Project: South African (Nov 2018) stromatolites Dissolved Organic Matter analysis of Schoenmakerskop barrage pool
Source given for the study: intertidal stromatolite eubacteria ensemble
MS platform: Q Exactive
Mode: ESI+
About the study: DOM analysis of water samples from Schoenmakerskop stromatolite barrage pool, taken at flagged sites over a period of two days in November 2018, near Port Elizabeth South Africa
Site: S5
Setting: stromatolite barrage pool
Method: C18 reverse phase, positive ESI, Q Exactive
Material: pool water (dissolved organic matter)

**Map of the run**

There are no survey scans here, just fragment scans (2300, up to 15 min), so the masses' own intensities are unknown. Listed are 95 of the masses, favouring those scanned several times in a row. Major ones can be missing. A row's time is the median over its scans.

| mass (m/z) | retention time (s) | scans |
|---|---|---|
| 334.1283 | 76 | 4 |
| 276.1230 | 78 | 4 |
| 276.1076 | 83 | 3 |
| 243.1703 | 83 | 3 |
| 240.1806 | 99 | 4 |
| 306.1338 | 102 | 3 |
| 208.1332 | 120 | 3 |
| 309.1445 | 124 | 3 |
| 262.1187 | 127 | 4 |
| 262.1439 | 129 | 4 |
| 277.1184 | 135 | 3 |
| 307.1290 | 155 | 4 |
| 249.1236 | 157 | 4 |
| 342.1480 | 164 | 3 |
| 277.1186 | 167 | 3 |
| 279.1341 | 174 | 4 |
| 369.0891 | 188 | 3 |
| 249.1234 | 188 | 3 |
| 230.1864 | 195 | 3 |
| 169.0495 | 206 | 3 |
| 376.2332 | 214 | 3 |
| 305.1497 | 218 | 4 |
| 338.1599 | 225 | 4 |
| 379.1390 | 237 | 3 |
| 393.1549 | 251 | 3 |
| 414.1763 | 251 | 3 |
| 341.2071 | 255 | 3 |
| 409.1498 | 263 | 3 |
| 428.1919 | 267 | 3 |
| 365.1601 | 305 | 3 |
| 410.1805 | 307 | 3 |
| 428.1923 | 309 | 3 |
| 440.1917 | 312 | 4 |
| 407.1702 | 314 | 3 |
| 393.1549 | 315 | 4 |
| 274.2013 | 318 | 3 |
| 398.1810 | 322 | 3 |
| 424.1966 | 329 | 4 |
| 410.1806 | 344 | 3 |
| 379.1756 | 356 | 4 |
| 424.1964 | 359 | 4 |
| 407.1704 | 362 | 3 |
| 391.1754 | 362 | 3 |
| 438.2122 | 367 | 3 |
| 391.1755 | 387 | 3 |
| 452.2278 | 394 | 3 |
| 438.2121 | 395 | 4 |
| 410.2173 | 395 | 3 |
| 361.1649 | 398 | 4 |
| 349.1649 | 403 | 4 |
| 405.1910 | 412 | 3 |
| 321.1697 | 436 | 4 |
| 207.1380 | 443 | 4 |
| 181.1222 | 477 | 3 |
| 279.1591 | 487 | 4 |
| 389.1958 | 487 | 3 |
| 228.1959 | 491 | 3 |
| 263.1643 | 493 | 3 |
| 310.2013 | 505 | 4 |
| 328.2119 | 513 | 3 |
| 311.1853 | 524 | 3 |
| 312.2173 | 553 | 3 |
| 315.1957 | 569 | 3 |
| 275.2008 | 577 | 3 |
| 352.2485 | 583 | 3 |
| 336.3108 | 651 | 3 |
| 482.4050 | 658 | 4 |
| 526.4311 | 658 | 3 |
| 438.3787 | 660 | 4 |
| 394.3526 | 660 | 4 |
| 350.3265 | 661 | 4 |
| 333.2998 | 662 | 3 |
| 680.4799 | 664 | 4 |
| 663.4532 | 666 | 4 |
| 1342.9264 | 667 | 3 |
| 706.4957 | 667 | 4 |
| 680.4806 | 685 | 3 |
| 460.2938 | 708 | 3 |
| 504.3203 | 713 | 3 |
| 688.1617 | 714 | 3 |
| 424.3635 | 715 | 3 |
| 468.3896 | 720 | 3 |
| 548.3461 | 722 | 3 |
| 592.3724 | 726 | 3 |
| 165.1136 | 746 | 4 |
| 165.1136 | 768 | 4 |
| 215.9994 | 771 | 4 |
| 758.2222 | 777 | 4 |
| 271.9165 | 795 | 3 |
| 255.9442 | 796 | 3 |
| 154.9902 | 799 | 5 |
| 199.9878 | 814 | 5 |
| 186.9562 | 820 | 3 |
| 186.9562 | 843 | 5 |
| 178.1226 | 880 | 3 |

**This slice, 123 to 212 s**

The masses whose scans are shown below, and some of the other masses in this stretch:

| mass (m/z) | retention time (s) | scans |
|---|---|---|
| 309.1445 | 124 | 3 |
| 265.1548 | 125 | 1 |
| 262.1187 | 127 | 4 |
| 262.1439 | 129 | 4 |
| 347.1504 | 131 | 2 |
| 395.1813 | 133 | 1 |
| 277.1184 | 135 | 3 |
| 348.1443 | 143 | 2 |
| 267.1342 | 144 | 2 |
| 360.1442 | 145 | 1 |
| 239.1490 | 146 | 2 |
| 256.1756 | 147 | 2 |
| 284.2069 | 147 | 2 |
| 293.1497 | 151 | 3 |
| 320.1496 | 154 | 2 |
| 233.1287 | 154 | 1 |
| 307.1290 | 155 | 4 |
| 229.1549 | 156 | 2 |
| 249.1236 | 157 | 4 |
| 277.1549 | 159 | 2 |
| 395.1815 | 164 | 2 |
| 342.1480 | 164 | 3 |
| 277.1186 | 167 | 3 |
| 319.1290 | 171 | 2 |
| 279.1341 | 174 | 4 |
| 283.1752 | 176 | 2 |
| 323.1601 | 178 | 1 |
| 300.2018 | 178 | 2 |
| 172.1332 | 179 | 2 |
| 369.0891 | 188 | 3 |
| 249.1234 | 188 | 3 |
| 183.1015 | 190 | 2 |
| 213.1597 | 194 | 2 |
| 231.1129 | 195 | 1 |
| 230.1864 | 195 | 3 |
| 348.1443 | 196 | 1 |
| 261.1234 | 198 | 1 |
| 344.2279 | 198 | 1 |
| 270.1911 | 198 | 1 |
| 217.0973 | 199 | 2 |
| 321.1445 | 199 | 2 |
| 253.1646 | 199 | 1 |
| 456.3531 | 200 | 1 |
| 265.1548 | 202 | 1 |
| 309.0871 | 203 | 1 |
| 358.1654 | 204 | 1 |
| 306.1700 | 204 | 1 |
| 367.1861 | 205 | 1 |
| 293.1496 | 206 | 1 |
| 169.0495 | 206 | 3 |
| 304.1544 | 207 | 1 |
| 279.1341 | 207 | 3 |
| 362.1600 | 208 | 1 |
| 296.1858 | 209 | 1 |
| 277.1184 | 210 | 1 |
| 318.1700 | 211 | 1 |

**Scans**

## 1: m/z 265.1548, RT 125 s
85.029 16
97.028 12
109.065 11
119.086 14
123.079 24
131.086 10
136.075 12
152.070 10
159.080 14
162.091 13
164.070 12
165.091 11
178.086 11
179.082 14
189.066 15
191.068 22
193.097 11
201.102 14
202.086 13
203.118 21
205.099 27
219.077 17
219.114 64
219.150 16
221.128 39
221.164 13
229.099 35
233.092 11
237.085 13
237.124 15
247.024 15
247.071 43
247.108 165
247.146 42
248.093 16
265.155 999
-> Losses from the precursor: C2H6O to 219.114. Best ion formula, uncertain: C14H21N2O3+.

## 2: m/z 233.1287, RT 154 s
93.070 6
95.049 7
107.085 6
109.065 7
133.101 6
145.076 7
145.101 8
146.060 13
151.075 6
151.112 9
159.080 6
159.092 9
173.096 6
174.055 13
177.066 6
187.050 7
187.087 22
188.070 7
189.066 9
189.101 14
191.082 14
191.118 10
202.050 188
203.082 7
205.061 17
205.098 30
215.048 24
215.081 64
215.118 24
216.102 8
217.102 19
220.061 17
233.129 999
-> Losses from the precursor: H2O to 215.118, C2H4 to 205.098, C2H6O to 187.087. The ion is C13H17N2O2+. A better scan would help confirm this.

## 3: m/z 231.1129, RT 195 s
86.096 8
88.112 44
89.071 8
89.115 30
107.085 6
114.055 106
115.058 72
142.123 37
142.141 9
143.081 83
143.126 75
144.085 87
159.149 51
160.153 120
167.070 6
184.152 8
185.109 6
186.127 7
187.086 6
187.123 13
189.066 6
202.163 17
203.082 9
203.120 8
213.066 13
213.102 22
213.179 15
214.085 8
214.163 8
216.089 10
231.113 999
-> Losses from the precursor: H2O to 213.102, CO2 to 187.123. Best ion formula, uncertain: C13H15N2O2+. May be an in-source fragment.

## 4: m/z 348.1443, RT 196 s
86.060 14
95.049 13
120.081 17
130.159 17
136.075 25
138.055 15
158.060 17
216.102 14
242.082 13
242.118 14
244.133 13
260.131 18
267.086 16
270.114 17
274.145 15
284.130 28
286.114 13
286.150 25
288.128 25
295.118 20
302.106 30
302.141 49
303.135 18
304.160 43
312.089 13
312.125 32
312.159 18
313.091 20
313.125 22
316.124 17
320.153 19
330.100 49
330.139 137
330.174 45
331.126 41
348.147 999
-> Losses from the precursor: C5H8O4 to 216.102. Small ions: 138.055 C7H8NO2+, 136.075 C8H10NO+, 130.159 C8H20N+, 120.081 C8H10N+, 86.060 C4H8NO+. Formula: undetermined. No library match.

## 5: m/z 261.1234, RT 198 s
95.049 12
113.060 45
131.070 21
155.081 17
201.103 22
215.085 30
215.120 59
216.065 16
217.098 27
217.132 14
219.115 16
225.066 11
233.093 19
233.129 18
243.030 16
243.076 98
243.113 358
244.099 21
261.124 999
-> Losses from the precursor: H2O to 243.113. C14H17N2O3+; most likely C14H16N2O3 as [M+H]+. No structure assigned. Estimated probability 0.81.

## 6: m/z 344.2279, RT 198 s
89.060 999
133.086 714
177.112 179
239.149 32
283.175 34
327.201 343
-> Losses from the precursor: NH3 to 327.201. Likely heptaethylene glycol, OCCOCCOCCOCCOCCOCCOCCO (C14H30O8, [M+NH4]+). Estimated probability 0.80.
Ranked candidates for C14H30O8 [M+NH4]+:
heptaethylene glycol, OCCOCCOCCOCCOCCOCCOCCO: 80%
something else: 20%

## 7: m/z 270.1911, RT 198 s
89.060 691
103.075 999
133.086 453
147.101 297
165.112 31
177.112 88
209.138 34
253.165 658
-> Assigned product ions: 103.075 C5H11O2+, 89.060 C4H9O2+. 2,5,8,11,14-Pentaoxahexadecan-16-ol, COCCOCCOCCOCCOCCO; C11H24O6, [M+NH4]+. No standard was run. Estimated probability 0.95.
Ranked candidates for C11H24O6 [M+NH4]+:
2,5,8,11,14-Pentaoxahexadecan-16-ol, COCCOCCOCCOCCOCCO: 95%
something else: 5%

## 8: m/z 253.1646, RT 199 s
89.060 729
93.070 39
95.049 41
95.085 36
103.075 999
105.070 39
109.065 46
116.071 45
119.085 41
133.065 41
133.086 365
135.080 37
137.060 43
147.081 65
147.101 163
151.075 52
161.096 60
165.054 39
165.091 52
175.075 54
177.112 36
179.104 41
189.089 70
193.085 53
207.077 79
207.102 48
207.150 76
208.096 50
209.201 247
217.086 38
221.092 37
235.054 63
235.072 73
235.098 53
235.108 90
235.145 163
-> Elutes with scan 7, and the two masses fit one molecule, C11H24O6, as [M+NH4]+ there and [M+H]+ here. Without that clue: Small ions: 147.101 C7H15O3+, 133.086 C6H13O3+, 103.075 C5H11O2+, 89.060 C4H9O2+. Candidate ion formulas, none certain: C11H25O6+ 0.47. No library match.

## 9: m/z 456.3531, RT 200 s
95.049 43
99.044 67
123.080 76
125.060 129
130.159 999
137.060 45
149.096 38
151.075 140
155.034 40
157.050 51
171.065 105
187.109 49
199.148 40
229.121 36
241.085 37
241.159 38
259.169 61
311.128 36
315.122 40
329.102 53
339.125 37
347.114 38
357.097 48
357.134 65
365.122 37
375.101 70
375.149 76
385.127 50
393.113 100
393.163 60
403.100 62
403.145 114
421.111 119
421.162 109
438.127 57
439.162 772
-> Small ions: 171.065 C8H11O4+, 151.075 C9H11O2+, 130.159 C8H20N+, 125.060 C7H9O2+, 123.080 C8H11O+. Formula: undetermined. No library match.

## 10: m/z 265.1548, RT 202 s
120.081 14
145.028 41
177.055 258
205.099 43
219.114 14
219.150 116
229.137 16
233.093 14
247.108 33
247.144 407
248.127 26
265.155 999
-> Losses from the precursor: H2O to 247.144, CH2O2 to 219.150. Likely Feruloylputrescine, COc1cc(C=CC(=O)NCCCCN)ccc1O (C14H20N2O3, [M+H]+). Estimated probability 0.75.
Ranked candidates for C14H20N2O3 [M+H]+:
Feruloylputrescine, COc1cc(C=CC(=O)NCCCCN)ccc1O: 75%
something else: 25%

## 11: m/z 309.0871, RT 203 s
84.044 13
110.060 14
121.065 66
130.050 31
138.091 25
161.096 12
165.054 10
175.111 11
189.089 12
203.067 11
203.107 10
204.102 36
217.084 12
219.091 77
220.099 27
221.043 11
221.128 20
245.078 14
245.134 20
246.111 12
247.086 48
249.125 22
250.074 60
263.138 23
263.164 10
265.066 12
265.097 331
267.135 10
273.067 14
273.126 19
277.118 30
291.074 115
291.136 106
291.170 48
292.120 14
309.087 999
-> Losses from the precursor: CO2 to 265.097. C17H13N2O4+; most likely C17H12N2O4 as [M+H]+. No structure assigned. Estimated probability 0.81.

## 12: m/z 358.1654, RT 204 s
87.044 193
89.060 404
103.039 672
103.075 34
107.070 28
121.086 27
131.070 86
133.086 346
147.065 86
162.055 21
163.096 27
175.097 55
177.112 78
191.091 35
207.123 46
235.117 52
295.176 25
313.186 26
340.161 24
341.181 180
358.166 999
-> Small ions: 147.065 C6H11O4+, 133.086 C6H13O3+, 103.039 C4H7O3+, 89.060 C4H9O2+, 87.044 C4H7O2+. Candidate ion formulas, none certain: C20H24NO5+ 0.56. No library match.

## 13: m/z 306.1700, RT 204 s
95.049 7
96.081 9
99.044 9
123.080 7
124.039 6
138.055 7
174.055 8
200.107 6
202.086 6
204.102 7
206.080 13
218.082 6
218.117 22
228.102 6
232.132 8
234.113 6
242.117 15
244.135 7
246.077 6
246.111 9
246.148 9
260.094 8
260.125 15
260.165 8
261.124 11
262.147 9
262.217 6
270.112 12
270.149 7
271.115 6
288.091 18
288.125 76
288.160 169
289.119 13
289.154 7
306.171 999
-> Losses from the precursor: H2O to 288.160. C17H24NO4+; most likely C17H23NO4 as [M+H]+. No structure assigned. Estimated probability 0.85.

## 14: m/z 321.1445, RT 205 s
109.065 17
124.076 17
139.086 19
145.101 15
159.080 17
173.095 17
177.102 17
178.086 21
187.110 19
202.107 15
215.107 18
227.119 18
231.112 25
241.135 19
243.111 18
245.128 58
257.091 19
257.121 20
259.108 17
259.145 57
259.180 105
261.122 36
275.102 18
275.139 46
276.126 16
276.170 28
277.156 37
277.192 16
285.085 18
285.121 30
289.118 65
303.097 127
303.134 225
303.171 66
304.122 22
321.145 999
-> Losses from the precursor: H2O to 303.134, CH4O to 289.118, CH2O2 to 275.139, C2H4O2 to 261.122. Assigned product ions: 303.134 C16H19N2O4+, 289.118 C15H17N2O4+, 275.139 C15H19N2O3+, 261.122 C14H17N2O3+, 259.145 C15H19N2O2+, 245.128 C14H17N2O2+. C16H21N2O5+; most likely C16H20N2O5 as [M+H]+. No structure assigned. Estimated probability 0.75.

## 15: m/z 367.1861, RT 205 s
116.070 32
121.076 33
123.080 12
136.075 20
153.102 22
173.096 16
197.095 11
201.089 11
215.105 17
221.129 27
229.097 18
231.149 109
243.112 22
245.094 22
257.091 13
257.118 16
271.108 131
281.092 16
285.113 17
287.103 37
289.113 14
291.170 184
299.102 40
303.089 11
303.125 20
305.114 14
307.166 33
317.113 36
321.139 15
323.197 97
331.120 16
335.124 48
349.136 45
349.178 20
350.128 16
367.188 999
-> Losses from the precursor: CO2 to 323.197, C6H10O4 to 221.129. Small ions: 153.102 C8H13N2O+, 136.075 C8H10NO+, 123.080 C8H11O+, 121.076 C7H9N2+, 116.070 C5H10NO2+. Candidate ion formulas, none certain: C18H27N2O6+ 0.76. Top candidate: [M+H]+ of C18H26N2O6. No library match.

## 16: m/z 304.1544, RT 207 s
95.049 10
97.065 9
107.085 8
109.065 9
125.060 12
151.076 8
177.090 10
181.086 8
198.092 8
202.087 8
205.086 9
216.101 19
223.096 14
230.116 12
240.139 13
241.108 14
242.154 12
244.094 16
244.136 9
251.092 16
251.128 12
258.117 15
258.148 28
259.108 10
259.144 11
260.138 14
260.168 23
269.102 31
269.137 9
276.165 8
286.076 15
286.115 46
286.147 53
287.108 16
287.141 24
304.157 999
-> Losses from the precursor: CH2O2 to 258.148, CH2O2 + H2O to 240.139. Small ions: 125.060 C7H9O2+, 109.065 C7H9O+, 107.085 C8H11+, 97.065 C6H9O+, 95.049 C6H7O+. Formula: undetermined. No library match.

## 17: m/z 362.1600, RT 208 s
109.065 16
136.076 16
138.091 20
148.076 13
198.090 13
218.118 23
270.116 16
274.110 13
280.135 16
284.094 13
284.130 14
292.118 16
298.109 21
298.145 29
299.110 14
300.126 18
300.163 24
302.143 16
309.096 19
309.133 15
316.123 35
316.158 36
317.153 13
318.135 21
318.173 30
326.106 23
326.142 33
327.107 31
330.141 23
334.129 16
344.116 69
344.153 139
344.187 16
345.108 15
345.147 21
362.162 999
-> Losses from the precursor: C2H4 to 334.129. Small ions: 138.091 C8H12NO+, 136.076 C8H10NO+, 109.065 C7H9O+. Formula: undetermined. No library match.

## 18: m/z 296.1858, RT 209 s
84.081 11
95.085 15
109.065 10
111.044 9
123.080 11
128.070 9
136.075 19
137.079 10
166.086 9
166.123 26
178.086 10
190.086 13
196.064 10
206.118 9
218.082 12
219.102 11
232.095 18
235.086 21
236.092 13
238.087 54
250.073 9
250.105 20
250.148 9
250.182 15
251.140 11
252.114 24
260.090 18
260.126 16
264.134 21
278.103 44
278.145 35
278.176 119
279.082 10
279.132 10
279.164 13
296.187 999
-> Losses from the precursor: H2O to 278.176. Best ion formula, uncertain: C16H26NO4+.

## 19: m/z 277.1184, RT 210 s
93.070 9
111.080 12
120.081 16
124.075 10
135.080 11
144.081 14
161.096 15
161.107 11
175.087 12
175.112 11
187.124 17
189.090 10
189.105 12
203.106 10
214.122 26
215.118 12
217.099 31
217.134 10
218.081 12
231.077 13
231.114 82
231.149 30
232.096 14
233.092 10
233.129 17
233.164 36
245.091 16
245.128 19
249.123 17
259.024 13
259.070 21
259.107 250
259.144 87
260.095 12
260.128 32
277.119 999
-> Losses from the precursor: H2O to 259.107, CH2O2 to 231.114. The ion is C14H17N2O4+.

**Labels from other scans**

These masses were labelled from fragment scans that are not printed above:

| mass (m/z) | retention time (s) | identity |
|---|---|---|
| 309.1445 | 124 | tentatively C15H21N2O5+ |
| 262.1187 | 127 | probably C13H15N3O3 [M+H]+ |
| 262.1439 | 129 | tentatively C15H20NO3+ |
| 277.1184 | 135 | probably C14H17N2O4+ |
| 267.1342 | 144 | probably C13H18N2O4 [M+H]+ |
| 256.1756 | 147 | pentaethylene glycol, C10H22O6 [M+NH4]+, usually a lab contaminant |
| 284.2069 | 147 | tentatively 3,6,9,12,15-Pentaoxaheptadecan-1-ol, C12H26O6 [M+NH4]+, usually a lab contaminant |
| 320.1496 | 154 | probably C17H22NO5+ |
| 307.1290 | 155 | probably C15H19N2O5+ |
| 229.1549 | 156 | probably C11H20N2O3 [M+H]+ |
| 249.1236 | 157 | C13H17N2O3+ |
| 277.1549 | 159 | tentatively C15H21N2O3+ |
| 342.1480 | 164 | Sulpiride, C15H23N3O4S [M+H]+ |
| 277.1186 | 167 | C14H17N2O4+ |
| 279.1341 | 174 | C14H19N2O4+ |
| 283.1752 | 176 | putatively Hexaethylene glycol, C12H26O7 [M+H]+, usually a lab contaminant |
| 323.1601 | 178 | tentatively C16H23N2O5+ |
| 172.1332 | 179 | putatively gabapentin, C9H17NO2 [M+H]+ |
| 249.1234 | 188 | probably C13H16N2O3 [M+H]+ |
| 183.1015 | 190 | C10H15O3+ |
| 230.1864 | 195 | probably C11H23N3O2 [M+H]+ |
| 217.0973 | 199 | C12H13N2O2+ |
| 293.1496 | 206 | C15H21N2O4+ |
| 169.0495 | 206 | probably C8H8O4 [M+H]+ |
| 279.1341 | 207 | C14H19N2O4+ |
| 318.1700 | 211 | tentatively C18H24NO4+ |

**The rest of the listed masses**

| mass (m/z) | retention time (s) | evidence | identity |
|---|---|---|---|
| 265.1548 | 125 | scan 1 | tentatively C14H21N2O3+ |
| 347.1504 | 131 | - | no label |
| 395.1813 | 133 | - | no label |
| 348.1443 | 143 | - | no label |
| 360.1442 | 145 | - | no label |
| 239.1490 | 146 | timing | probably [M+H]+ of the molecule that gives 256.1756 (pentaethylene glycol), usually a lab contaminant |
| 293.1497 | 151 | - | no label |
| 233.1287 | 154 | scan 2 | probably C13H17N2O2+ |
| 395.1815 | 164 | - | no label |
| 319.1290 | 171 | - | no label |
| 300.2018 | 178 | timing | probably [M+NH4]+ of the molecule that gives 283.1752 (putatively Hexaethylene glycol), usually a lab contaminant |
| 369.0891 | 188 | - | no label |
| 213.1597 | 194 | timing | probably [M+H-NH3]+ of the molecule that gives 230.1864 (C11H23N3O2) |
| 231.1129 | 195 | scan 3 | tentatively C13H15N2O2+ |
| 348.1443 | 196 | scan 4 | no label |
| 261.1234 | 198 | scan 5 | probably C14H16N2O3 [M+H]+ |
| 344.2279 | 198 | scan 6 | likely heptaethylene glycol, C14H30O8 [M+NH4]+, usually a lab contaminant |
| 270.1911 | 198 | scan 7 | 2,5,8,11,14-Pentaoxahexadecan-16-ol, C11H24O6 [M+NH4]+, usually a lab contaminant |
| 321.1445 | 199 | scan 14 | probably C16H20N2O5 [M+H]+ |
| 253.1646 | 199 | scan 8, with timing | probably [M+H]+ of the molecule that gives 270.1911 (2,5,8,11,14-Pentaoxahexadecan-16-ol), usually a lab contaminant |
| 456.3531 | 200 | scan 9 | no label |
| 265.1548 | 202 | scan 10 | likely Feruloylputrescine, C14H20N2O3 [M+H]+ |
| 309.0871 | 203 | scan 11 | probably C17H12N2O4 [M+H]+ |
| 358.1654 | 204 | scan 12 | no label |
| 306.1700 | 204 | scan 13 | probably C17H23NO4 [M+H]+ |
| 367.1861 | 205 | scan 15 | no label |
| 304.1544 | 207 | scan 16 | no label |
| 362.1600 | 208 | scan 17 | no label |
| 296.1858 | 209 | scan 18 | tentatively C16H26NO4+ |
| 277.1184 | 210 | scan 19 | probably C14H17N2O4+ |

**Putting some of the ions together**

- At 147 s, 2 masses probably come from one molecule, pentaethylene glycol (C10H22O6), usually a lab contaminant: 256.1756 [M+NH4]+ and 239.1490 [M+H]+.
- At 176 s, 2 masses probably come from one molecule, putatively Hexaethylene glycol (C12H26O7), usually a lab contaminant: 283.1752 [M+H]+ and 300.2018 [M+NH4]+.
- At 195 s, 2 masses probably come from one molecule, C11H23N3O2: 230.1864 [M+H]+ and 213.1597 [M+H-NH3]+.
- At 198 s, 2 masses probably come from one molecule, 2,5,8,11,14-Pentaoxahexadecan-16-ol (C11H24O6), usually a lab contaminant: 270.1911 [M+NH4]+ and 253.1646 [M+H]+.